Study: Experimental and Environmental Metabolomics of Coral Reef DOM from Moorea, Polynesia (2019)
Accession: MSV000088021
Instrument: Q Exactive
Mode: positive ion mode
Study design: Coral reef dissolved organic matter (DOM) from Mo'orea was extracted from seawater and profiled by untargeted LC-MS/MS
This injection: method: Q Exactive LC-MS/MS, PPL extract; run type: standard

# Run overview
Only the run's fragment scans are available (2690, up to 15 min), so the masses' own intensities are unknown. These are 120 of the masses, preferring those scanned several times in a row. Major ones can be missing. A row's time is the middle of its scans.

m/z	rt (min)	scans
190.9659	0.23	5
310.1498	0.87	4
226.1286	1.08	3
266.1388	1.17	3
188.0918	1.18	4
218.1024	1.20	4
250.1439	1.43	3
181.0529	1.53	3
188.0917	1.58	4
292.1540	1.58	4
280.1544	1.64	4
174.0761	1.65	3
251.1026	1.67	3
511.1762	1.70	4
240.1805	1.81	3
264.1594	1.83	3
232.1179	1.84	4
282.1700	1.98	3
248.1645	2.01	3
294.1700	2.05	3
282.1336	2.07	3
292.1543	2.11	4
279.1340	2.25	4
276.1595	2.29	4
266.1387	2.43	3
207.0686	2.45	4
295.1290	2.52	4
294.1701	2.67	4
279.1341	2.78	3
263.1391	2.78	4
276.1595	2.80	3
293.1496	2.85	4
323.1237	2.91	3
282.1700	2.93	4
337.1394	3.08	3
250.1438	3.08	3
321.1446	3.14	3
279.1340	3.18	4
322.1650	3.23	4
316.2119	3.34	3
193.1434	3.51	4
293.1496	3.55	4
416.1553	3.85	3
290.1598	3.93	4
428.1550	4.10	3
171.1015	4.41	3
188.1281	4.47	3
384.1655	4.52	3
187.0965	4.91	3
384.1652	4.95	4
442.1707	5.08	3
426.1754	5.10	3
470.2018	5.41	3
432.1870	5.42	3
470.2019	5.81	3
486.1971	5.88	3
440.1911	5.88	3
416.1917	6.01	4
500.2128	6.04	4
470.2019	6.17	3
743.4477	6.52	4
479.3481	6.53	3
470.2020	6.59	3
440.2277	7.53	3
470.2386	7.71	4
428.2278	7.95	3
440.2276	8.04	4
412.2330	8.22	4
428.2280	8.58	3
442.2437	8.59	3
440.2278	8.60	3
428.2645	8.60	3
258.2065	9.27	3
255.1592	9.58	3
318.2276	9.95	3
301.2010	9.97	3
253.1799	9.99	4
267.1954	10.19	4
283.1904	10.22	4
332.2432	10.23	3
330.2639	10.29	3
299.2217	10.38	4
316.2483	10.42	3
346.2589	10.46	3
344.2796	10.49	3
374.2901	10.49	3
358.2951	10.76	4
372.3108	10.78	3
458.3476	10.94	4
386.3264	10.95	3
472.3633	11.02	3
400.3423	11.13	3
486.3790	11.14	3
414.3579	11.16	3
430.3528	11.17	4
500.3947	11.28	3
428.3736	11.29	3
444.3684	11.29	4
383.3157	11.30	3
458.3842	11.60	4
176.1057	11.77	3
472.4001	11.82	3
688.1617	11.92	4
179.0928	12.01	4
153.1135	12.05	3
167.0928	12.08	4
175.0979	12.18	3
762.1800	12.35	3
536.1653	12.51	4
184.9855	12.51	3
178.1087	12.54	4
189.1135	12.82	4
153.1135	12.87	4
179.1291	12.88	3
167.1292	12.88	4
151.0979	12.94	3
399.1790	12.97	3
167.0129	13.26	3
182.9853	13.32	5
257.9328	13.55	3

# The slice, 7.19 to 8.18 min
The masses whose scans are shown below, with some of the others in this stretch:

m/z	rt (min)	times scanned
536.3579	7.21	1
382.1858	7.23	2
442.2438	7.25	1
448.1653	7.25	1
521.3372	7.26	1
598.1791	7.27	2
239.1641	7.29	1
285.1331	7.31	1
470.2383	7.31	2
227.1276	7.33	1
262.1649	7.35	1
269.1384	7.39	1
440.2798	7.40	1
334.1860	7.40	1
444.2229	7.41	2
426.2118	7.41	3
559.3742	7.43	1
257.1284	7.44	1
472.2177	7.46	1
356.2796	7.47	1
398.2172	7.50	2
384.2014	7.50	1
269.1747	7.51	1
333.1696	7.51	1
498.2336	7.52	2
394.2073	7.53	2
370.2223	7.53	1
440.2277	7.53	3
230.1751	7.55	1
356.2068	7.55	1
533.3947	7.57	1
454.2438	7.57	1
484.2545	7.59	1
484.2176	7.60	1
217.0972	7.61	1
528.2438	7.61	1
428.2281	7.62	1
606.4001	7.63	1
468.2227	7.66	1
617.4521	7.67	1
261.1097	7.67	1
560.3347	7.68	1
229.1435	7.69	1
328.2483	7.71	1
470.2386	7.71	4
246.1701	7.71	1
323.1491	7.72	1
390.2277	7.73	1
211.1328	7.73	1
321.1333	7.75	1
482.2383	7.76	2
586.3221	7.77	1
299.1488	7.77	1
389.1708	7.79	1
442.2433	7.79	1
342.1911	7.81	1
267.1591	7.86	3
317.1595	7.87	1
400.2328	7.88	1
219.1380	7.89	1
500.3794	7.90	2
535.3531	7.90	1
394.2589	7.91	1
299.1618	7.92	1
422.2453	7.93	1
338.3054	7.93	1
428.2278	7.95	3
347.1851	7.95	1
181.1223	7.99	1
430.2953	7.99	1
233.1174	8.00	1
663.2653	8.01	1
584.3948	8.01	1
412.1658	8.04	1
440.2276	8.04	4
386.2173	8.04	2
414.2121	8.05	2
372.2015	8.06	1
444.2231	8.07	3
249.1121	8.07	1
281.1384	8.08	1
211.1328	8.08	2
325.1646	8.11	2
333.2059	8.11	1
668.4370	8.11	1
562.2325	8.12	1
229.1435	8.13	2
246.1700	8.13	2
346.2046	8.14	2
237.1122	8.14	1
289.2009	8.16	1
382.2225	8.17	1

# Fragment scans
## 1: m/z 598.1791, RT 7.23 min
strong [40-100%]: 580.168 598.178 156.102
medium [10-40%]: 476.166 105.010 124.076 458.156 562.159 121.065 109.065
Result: Neutral losses: H2O to 580.168, 2 H2O to 562.159. Fragments with one fitting formula: 156.102 C8H14NO2+, 124.076 C7H10NO+, 121.065 C8H9O+, 109.065 C7H9O+. Candidate ion formulas, none certain: C30H29N3NaO9+ 0.48. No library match.

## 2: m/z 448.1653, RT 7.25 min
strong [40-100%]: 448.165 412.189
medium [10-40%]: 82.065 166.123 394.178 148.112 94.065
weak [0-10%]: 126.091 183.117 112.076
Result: Neutral losses: HCl to 412.189. Fragments with one fitting formula: 166.123 C10H16NO+, 148.112 C10H14N+, 126.091 C7H12NO+, 112.076 C6H10NO+, 94.065 C6H8N+, 82.065 C5H8N+. No confident formula. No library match.

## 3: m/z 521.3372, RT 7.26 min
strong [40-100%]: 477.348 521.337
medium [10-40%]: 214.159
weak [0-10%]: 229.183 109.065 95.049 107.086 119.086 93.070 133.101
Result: Ion formula probably C32H45N2O4+. Confidence 0.57.
Peak assignments: 93.070 = C7H9+ | 95.049 = C6H7O+ | 107.086 = C8H11+ | 109.065 = C7H9O+ | 119.086 = C9H11+ | 133.101 = C10H13+ | 214.159 = C15H20N+ | 477.348 = C31H45N2O2+ | 521.337 = precursor

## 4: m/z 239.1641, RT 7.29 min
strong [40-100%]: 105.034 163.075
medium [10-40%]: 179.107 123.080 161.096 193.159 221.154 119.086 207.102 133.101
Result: Ion C14H23O3+, likely [M+H]+ of C14H22O3; structure open. Confidence 0.80.
Peak assignments: 105.034 = C7H5O+ | 119.086 = C9H11+ | 123.080 = C8H11O+ | 133.101 = C10H13+ | 161.096 = C11H13O+ | 179.107 = C11H15O2+ | 193.159 = C13H21O+ | 221.154 = C14H21O2+

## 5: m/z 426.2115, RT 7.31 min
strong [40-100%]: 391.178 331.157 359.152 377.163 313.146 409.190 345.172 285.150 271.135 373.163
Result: Ion formula C21H32NO8+; adduct and structure open. A better scan would help confirm this.

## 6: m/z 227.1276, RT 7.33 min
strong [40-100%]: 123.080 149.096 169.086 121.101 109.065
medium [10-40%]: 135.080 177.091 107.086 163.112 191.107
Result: Ion C12H19O4+, likely [M+H]+ of C12H18O4; structure open. Confidence 0.85.
Peak assignments: 107.086 = C8H11+ | 109.065 = C7H9O+ | 121.101 = C9H13+ | 123.080 = C8H11O+ | 135.080 = C9H11O+ | 149.096 = C10H13O+ | 163.112 = C11H15O+ | 169.086 = C9H13O3+ | 177.091 = C11H13O2+ | 191.107 = C12H15O2+

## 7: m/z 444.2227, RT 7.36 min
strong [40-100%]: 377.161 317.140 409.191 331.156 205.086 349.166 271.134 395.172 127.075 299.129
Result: Ion C21H34NO9+, likely [M+NH4]+ of C21H30O9; structure open.

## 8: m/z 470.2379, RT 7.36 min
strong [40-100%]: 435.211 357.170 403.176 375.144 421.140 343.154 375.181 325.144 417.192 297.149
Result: Ion formula C23H36NO9+; adduct and structure open. Confidence 0.99.
Peak assignments: 325.144 = C20H21O4+ | 343.154 = C20H23O5+ | 357.170 = C21H25O5+ | 375.144 = C20H23O7+ | 375.181 = C21H27O6+ | 403.176 = C22H27O7+ | 417.192 = C23H29O7+

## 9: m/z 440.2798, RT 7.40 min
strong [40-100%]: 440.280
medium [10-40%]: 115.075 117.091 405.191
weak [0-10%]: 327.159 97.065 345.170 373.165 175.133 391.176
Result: Ion formula probably C27H38NO4+. Confidence 0.64.
Peak assignments: 97.065 = C6H9O+ | 115.075 = C6H11O2+ | 117.091 = C6H13O2+ | 175.133 = C9H19O3+ | 327.159 = C20H23O4+ | 440.280 = precursor

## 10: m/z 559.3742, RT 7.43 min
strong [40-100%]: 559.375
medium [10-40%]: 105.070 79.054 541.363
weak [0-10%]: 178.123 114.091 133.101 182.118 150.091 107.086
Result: Ion formula C32H51N2O6+; adduct and structure open. Confidence 0.99.
Peak assignments: 79.054 = C6H7+ | 105.070 = C8H9+ | 107.086 = C8H11+ | 114.091 = C6H12NO+ | 133.101 = C10H13+ | 150.091 = C9H12NO+ | 178.123 = C11H16NO+ | 182.118 = C10H16NO2+ | 541.363 = C32H49N2O5+ | 559.375 = precursor

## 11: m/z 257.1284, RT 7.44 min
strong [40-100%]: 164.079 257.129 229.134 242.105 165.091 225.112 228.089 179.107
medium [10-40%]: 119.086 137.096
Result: Ion formula C15H17N2O2+; adduct and structure open. A better scan would help confirm this. Confidence 0.95.
Peak assignments: 119.086 = C9H11+ | 137.096 = C9H13O+ | 165.091 = C10H13O2+ | 179.107 = C11H15O2+ | 228.089 = C13H12N2O2+• | 229.134 = C14H17N2O+ | 242.105 = C14H14N2O2+• | 257.129 = precursor

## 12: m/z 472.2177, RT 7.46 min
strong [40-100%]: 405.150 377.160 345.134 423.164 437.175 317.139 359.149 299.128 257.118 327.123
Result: Ion formula C22H34NO10+; adduct and structure open. Confidence 0.99.
Peak assignments: 257.118 = C16H17O3+ | 327.123 = C19H19O5+ | 345.134 = C19H21O6+ | 359.149 = C20H23O6+ | 377.160 = C20H25O7+ | 423.164 = C21H27O9+

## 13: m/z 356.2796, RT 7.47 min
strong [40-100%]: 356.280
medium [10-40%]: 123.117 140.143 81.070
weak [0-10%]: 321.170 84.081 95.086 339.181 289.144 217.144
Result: Ion C20H38NO4+, likely [M+H]+ of C20H37NO4; structure open. Confidence 0.92. Class: Fatty Acyls. A better scan would help confirm this.
Peak assignments: 81.070 = C6H9+ | 84.081 = C5H10N+ | 95.086 = C7H11+ | 123.117 = C9H15+ | 140.143 = C9H18N+ | 217.144 = C11H21O4+ | 356.280 = precursor
Possible structures for C20H37NO4 [M+H]+ (probability): COC(=O)CCCCCCCCC(=O)OC1CC(C)(C)NC(C)(C)C1 (in silico): 18% | none of these: 82%

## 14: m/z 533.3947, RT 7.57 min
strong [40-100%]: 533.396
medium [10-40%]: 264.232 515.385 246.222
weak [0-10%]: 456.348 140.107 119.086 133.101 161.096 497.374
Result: Ion formula C31H53N2O5+; adduct and structure open. Confidence 1.00.
Peak assignments: 119.086 = C9H11+ | 133.101 = C10H13+ | 140.107 = C8H14NO+ | 161.096 = C11H13O+ | 246.222 = C17H28N+ | 264.232 = C17H30NO+ | 456.348 = C29H46NO3+ | 497.374 = C31H49N2O3+ | 515.385 = C31H51N2O4+ | 533.396 = precursor

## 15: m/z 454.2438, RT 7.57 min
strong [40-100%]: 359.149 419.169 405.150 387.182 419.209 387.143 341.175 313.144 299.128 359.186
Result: Ion C23H36NO8+, likely [M+NH4]+ of C23H32O8; structure open.

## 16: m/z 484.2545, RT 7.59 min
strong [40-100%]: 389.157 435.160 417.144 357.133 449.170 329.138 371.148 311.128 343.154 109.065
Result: Ion C24H38NO9+, likely [M+NH4]+ of C24H34O9; structure open.

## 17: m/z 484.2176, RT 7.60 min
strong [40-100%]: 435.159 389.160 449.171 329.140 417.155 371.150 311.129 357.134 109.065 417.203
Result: Ion C23H34NO10+, likely [M+NH4]+ of C23H30O10; structure open. Confidence 0.94.
Peak assignments: 109.065 = C7H9O+ | 357.134 = C20H21O6+ | 371.150 = C21H23O6+ | 389.160 = C21H25O7+ | 417.155 = C22H25O8+

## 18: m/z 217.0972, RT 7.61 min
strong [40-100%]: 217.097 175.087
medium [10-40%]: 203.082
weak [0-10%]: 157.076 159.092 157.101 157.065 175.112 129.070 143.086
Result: Ion C12H13N2O2+, likely [M+H]+ of C12H12N2O2; structure open. Confidence 0.99. Class: Diazanaphthalenes.
Peak assignments: 157.076 = C10H9N2+ | 159.092 = C10H11N2+ | 175.087 = C10H11N2O+ | 203.082 = C11H11N2O2+ | 217.097 = precursor

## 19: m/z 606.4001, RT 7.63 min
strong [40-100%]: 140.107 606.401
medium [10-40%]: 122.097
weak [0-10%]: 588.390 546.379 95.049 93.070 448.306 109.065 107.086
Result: Ion formula C34H56NO8+; adduct and structure open. Confidence 0.96.
Peak assignments: 122.097 = C8H12N+ | 140.107 = C8H14NO+ | 546.379 = C32H52NO6+ | 588.390 = C34H54NO7+ | 606.401 = precursor

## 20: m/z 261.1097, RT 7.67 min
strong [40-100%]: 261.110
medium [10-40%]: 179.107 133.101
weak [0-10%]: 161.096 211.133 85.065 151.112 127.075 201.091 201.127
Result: Ion C13H18NaO4+, likely [M+Na]+ of C13H18O4; structure open. Confidence 0.90.
Peak assignments: 85.065 = C5H9O+ | 127.075 = C7H11O2+ | 133.101 = C10H13+ | 151.112 = C10H15O+ | 161.096 = C11H13O+ | 179.107 = C11H15O2+ | 201.091 = C13H13O2+ | 261.110 = precursor

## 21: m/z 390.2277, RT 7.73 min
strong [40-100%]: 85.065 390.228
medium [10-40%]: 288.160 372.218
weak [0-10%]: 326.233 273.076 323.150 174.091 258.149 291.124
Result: Ion formula C22H32NO5+; adduct and structure open. Confidence 0.91.
Peak assignments: 85.065 = C5H9O+ | 174.091 = C11H12NO+ | 258.149 = C16H20NO2+ | 288.160 = C17H22NO3+ | 291.124 = C16H19O5+ | 390.228 = precursor

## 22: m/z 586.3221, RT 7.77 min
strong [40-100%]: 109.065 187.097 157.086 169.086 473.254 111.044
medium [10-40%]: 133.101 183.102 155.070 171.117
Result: Ion C29H48NO11+, likely [M+NH4]+ of C29H44O11; structure open. Confidence 0.96.
Peak assignments: 109.065 = C7H9O+ | 111.044 = C6H7O2+ | 133.101 = C10H13+ | 155.070 = C8H11O3+ | 157.086 = C8H13O3+ | 169.086 = C9H13O3+ | 171.117 = C13H15+ | 183.102 = C10H15O3+ | 187.097 = C9H15O4+ | 473.254 = C27H37O7+

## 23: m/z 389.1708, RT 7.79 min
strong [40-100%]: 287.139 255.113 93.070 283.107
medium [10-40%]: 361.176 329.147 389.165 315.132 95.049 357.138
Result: Ion C20H25N2O6+, likely [M+H]+ of C20H24N2O6; structure open. Confidence 0.86.
Peak assignments: 93.070 = C7H9+ | 95.049 = C6H7O+ | 255.113 = C15H15N2O2+ | 283.107 = C16H15N2O3+ | 287.139 = C16H19N2O3+ | 361.176 = C19H25N2O5+

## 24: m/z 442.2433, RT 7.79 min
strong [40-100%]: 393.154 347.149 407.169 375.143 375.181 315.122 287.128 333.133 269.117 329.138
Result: Ion C22H36NO8+, likely [M+NH4]+ of C22H32O8; structure open. Confidence 0.95.
Peak assignments: 329.138 = C19H21O5+ | 347.149 = C19H23O6+ | 375.181 = C21H27O6+

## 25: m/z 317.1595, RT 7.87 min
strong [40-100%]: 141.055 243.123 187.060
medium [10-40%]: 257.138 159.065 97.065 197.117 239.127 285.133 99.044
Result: Ion C15H25O7+, likely [M+H]+ of C15H24O7; structure open. Confidence 0.89.
Peak assignments: 97.065 = C6H9O+ | 99.044 = C5H7O2+ | 141.055 = C7H9O3+ | 159.065 = C7H11O4+ | 187.060 = C8H11O5+ | 197.117 = C11H17O3+ | 243.123 = C12H19O5+ | 257.138 = C13H21O5+ | 285.133 = C14H21O6+

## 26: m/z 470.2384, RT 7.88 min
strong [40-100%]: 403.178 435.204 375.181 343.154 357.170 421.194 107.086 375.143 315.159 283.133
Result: Ion C23H36NO9+, likely [M+NH4]+ of C23H32O9; structure open. Confidence 0.94.
Peak assignments: 107.086 = C8H11+ | 343.154 = C20H23O5+ | 357.170 = C21H25O5+ | 375.143 = C20H23O7+ | 375.181 = C21H27O6+

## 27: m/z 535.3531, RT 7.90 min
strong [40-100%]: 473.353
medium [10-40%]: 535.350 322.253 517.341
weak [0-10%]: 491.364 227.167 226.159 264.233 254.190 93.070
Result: Ion formula probably C33H47N2O4+. Confidence 0.75.
Peak assignments: 226.159 = C16H20N+ | 322.253 = C23H32N+ | 473.353 = C32H45N2O+ | 491.364 = C32H47N2O2+ | 535.350 = precursor

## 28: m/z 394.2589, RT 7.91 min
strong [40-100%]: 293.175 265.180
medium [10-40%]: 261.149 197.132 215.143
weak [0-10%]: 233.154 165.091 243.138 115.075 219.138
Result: Ion C22H36NO5+, likely [M+NH4]+ of C22H32O5; structure open. A better scan would help confirm this. Confidence 0.85.
Peak assignments: 115.075 = C6H11O2+ | 165.091 = C10H13O2+ | 197.132 = C15H17+ | 215.143 = C15H19O+ | 219.138 = C14H19O2+ | 233.154 = C15H21O2+ | 261.149 = C16H21O3+ | 265.180 = C16H25O3+ | 293.175 = C17H25O4+
Possible structures for C22H32O5 [M+NH4]+ (probability): CCOC(=O)C1(C)CCCC2(C)C1CCC13CC(C)(CCC12)C(=O)OC3=O: 7% | CCOC1C=C(CCC2(C)C(C)CCC3(C)C(C(=O)O)=CCCC32)C(=O)O1: 6% | none of these: 87%

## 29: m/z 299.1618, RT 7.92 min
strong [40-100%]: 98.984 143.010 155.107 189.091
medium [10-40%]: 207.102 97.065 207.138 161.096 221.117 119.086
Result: Ion C12H28O6P+, likely [M+H]+ of C12H27O6P; structure open. A better scan would help confirm this. Confidence 0.87.
Peak assignments: 97.065 = C6H9O+ | 98.984 = H4O4P+ | 119.086 = C9H11+ | 143.010 = C2H8O5P+ | 155.107 = C9H15O2+ | 161.096 = C11H13O+

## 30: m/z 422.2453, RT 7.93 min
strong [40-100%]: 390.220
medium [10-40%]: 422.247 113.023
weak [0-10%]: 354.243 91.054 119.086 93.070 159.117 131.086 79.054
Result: Ion C24H37ClNO3+, likely [M+H]+ of C24H36ClNO3; structure open. Confidence 0.70.
Peak assignments: 91.054 = C7H7+ | 113.023 = C5H5O3+ | 119.086 = C9H11+ | 354.243 = C23H32NO2+ | 390.220 = C23H33ClNO2+ | 422.247 = precursor

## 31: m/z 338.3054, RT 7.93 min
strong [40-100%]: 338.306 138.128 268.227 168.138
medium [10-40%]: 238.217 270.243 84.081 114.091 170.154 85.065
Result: Ion formula C21H40NO2+; adduct and structure open. Confidence 0.98.
Peak assignments: 84.081 = C5H10N+ | 85.065 = C5H9O+ | 114.091 = C6H12NO+ | 138.128 = C9H16N+ | 168.138 = C10H18NO+ | 170.154 = C10H20NO+ | 238.217 = C15H28NO+ | 268.227 = C16H30NO2+ | 270.243 = C16H32NO2+ | 338.306 = precursor

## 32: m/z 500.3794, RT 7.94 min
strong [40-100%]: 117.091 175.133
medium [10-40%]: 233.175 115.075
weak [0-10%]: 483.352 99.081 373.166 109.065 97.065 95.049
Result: [M+NH4]+ of C24H50O9, probably PPG (8), CC(O)COC(C)COC(C)COC(C)COC(C)COC(C)COC(C)COC(C)CO. Confidence 0.73. Class: Organooxygen compounds.
Peak assignments: 95.049 = C6H7O+ | 97.065 = C6H9O+ | 99.081 = C6H11O+ | 109.065 = C7H9O+ | 115.075 = C6H11O2+ | 117.091 = C6H13O2+ | 175.133 = C9H19O3+ | 233.175 = C12H25O4+ | 483.352 = C24H51O9+
Possible structures for C24H50O9 [M+NH4]+ (probability): PPG (8), CC(O)COC(C)COC(C)COC(C)COC(C)COC(C)COC(C)COC(C)CO: 73% | OCCCOCCCOCCCOCCCOCCCOCCCOCCCOCCCO: 5% | CC(O)COC(C)COC(C)COC(C)COCC(C)OCC(C)OCC(C)OCC(C)O: 4% | none of these: 18%

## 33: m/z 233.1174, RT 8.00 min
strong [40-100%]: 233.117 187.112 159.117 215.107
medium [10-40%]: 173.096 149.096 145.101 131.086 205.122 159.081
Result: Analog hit: artemisinin | CC1CCC2C(C)C(=O)OC3OC4(C)CCC1C32OO4 | [M+H-2H2O]+ | delta -14.0157 | -CH2. That gives C14H17O3+. The link is tentative.
Peak assignments: 131.086 = C10H11+ | 145.101 = C11H13+ | 149.096 = C10H13O+ | 159.081 = C11H11O+ | 159.117 = C12H15+ | 173.096 = C12H13O+ | 187.112 = C13H15O+ | 205.122 = C13H17O2+ | 215.107 = C14H15O2+ | 233.117 = precursor

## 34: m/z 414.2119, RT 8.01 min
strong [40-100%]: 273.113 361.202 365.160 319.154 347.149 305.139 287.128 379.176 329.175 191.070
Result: Ion formula C20H32NO8+; adduct and structure open. Confidence 1.00.
Peak assignments: 191.070 = C11H11O3+ | 287.128 = C17H19O4+ | 305.139 = C17H21O5+ | 319.154 = C18H23O5+ | 347.149 = C19H23O6+ | 365.160 = C19H25O7+ | 379.176 = C20H27O7+

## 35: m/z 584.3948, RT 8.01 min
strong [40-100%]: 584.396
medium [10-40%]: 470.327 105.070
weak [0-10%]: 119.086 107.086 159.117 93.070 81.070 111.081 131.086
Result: Ion formula C35H54NO6+; adduct and structure open. Confidence 0.99.
Peak assignments: 81.070 = C6H9+ | 93.070 = C7H9+ | 105.070 = C8H9+ | 107.086 = C8H11+ | 111.081 = C7H11O+ | 119.086 = C9H11+ | 131.086 = C10H11+ | 159.117 = C12H15+ | 470.327 = C29H44NO4+ | 584.396 = precursor

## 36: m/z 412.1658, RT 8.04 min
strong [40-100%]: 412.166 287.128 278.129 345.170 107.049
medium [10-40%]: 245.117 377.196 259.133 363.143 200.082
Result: Fragments with one fitting formula: 107.049 C7H7O+. No confident formula. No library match.

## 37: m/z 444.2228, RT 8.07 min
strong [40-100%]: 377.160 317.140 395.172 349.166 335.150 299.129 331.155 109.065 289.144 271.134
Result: Ion C21H34NO9+, likely [M+NH4]+ of C21H30O9; structure open. Confidence 0.87.
Peak assignments: 109.065 = C7H9O+ | 299.129 = C18H19O4+ | 331.155 = C19H23O5+ | 349.166 = C19H25O6+ | 377.160 = C20H25O7+

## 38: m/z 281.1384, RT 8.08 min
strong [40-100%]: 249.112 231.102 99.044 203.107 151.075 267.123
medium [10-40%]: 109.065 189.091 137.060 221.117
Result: Ion C15H21O5+, likely [M+H]+ of C15H20O5; structure open. Confidence 0.89.
Peak assignments: 99.044 = C5H7O2+ | 109.065 = C7H9O+ | 137.060 = C8H9O2+ | 151.075 = C9H11O2+ | 189.091 = C12H13O2+ | 203.107 = C13H15O2+ | 221.117 = C13H17O3+ | 231.102 = C14H15O3+ | 249.112 = C14H17O4+ | 267.123 = C14H19O5+

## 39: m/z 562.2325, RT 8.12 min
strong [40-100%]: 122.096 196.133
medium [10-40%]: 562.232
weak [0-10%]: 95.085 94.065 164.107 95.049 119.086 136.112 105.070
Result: Fragments with one fitting formula: 164.107 C10H14NO+, 122.096 C8H12N+, 95.085 C7H11+, 94.065 C6H8N+. Candidate ion formulas, none certain: C21H40NO16+ 0.29. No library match.

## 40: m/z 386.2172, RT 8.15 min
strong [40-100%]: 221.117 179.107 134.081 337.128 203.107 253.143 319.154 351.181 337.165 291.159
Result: Ion formula probably C19H32NO7+. Confidence 0.83.
Peak assignments: 134.081 = C5H12NO3+ | 179.107 = C11H15O2+ | 203.107 = C13H15O2+ | 221.117 = C13H17O3+ | 253.143 = C14H21O4+ | 291.159 = C17H23O4+ | 319.154 = C18H23O5+ | 337.165 = C18H25O6+ | 351.181 = C19H27O6+

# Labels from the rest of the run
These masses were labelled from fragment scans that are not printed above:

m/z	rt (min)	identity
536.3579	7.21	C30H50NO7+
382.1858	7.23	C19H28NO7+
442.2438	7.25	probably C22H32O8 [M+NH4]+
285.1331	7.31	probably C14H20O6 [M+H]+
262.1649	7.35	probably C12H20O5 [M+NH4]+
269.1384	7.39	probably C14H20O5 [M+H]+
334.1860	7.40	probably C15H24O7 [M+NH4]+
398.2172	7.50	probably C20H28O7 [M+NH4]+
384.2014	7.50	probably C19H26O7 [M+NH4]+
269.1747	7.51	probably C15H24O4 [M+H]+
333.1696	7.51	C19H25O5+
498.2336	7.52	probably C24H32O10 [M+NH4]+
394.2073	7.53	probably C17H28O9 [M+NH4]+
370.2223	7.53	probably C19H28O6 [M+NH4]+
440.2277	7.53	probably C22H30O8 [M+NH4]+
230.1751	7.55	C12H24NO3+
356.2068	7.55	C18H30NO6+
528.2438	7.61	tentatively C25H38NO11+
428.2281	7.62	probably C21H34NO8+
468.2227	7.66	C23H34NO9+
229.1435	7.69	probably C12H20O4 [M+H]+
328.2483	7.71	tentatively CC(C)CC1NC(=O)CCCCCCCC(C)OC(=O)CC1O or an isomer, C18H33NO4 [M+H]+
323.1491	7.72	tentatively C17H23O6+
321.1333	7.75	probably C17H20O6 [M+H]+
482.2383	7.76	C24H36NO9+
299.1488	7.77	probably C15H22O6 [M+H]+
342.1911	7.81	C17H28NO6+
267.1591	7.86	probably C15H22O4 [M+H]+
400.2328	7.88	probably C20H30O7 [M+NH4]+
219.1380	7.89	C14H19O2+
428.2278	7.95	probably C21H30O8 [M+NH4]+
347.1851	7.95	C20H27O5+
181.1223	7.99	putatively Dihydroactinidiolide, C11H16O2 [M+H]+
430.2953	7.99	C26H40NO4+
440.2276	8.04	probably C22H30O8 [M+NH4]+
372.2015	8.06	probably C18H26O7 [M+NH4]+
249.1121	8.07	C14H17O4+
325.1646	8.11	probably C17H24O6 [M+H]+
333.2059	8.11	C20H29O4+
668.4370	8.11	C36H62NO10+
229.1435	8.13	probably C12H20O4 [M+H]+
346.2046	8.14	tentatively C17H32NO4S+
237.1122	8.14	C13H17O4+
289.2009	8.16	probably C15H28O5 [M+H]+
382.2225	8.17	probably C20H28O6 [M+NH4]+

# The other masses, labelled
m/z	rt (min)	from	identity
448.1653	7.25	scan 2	not assigned
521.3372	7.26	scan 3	tentatively C32H45N2O4+
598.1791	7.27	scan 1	not assigned
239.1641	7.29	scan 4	probably C14H22O3 [M+H]+
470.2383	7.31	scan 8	C23H36NO9+
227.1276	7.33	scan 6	probably C12H18O4 [M+H]+
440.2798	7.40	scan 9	tentatively C27H38NO4+
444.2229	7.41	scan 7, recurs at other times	probably C21H30O9 [M+NH4]+ (perhaps background, or a peak's tail)
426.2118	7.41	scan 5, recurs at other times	probably C21H32NO8+ (perhaps background, or a peak's tail)
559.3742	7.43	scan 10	C32H51N2O6+
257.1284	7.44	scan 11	probably C15H17N2O2+
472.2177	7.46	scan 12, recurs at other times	C22H34NO10+ (perhaps background, or a peak's tail)
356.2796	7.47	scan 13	probably C20H37NO4 [M+H]+
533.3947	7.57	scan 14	C31H53N2O5+
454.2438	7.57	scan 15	probably C23H32O8 [M+NH4]+
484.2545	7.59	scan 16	probably C24H34O9 [M+NH4]+
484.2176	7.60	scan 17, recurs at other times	probably C23H30O10 [M+NH4]+ (perhaps background, or a peak's tail)
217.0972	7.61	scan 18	probably C12H12N2O2 [M+H]+
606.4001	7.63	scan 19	C34H56NO8+
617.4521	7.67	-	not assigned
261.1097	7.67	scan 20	probably C13H18O4 [M+Na]+
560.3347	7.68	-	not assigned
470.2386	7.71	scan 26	probably C23H32O9 [M+NH4]+
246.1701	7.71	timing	probably [M+NH4]+ of the molecule that gives 229.1435 (C12H20O4)
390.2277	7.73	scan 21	C22H32NO5+
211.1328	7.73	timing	probably [M+H-H2O]+ of the molecule that gives 229.1435 (C12H20O4)
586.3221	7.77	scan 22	probably C29H44O11 [M+NH4]+
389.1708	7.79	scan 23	probably C20H24N2O6 [M+H]+
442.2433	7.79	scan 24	probably C22H32O8 [M+NH4]+
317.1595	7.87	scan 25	probably C15H24O7 [M+H]+
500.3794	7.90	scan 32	likely PPG (8), C24H50O9 [M+NH4]+, usually a lab contaminant
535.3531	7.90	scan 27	tentatively C33H47N2O4+
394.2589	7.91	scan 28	probably C22H32O5 [M+NH4]+
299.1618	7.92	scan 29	probably C12H27O6P [M+H]+
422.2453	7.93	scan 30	probably C24H36ClNO3 [M+H]+
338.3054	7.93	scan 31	C21H40NO2+
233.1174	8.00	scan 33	C14H17O3+
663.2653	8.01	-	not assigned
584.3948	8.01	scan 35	C35H54NO6+
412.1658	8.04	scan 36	not assigned
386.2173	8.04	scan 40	tentatively C19H32NO7+
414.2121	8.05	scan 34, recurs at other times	C20H32NO8+ (perhaps background, or a peak's tail)
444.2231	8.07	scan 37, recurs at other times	probably C21H30O9 [M+NH4]+ (perhaps background, or a peak's tail)
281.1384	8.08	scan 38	probably C15H20O5 [M+H]+
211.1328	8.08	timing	probably [M+H-H2O]+ of the molecule that gives 229.1435 (C12H20O4)
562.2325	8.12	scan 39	not assigned
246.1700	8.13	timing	probably [M+NH4]+ of the molecule that gives 229.1435 (C12H20O4)

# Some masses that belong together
- At 7.69 min, 3 masses probably come from one molecule, C12H20O4: 229.1435 [M+H]+, 246.1701 [M+NH4]+ and 211.1328 [M+H-H2O]+.
- At 8.13 min, 3 masses probably come from one molecule, C12H20O4: 229.1435 [M+H]+, 246.1700 [M+NH4]+ and 211.1328 [M+H-H2O]+.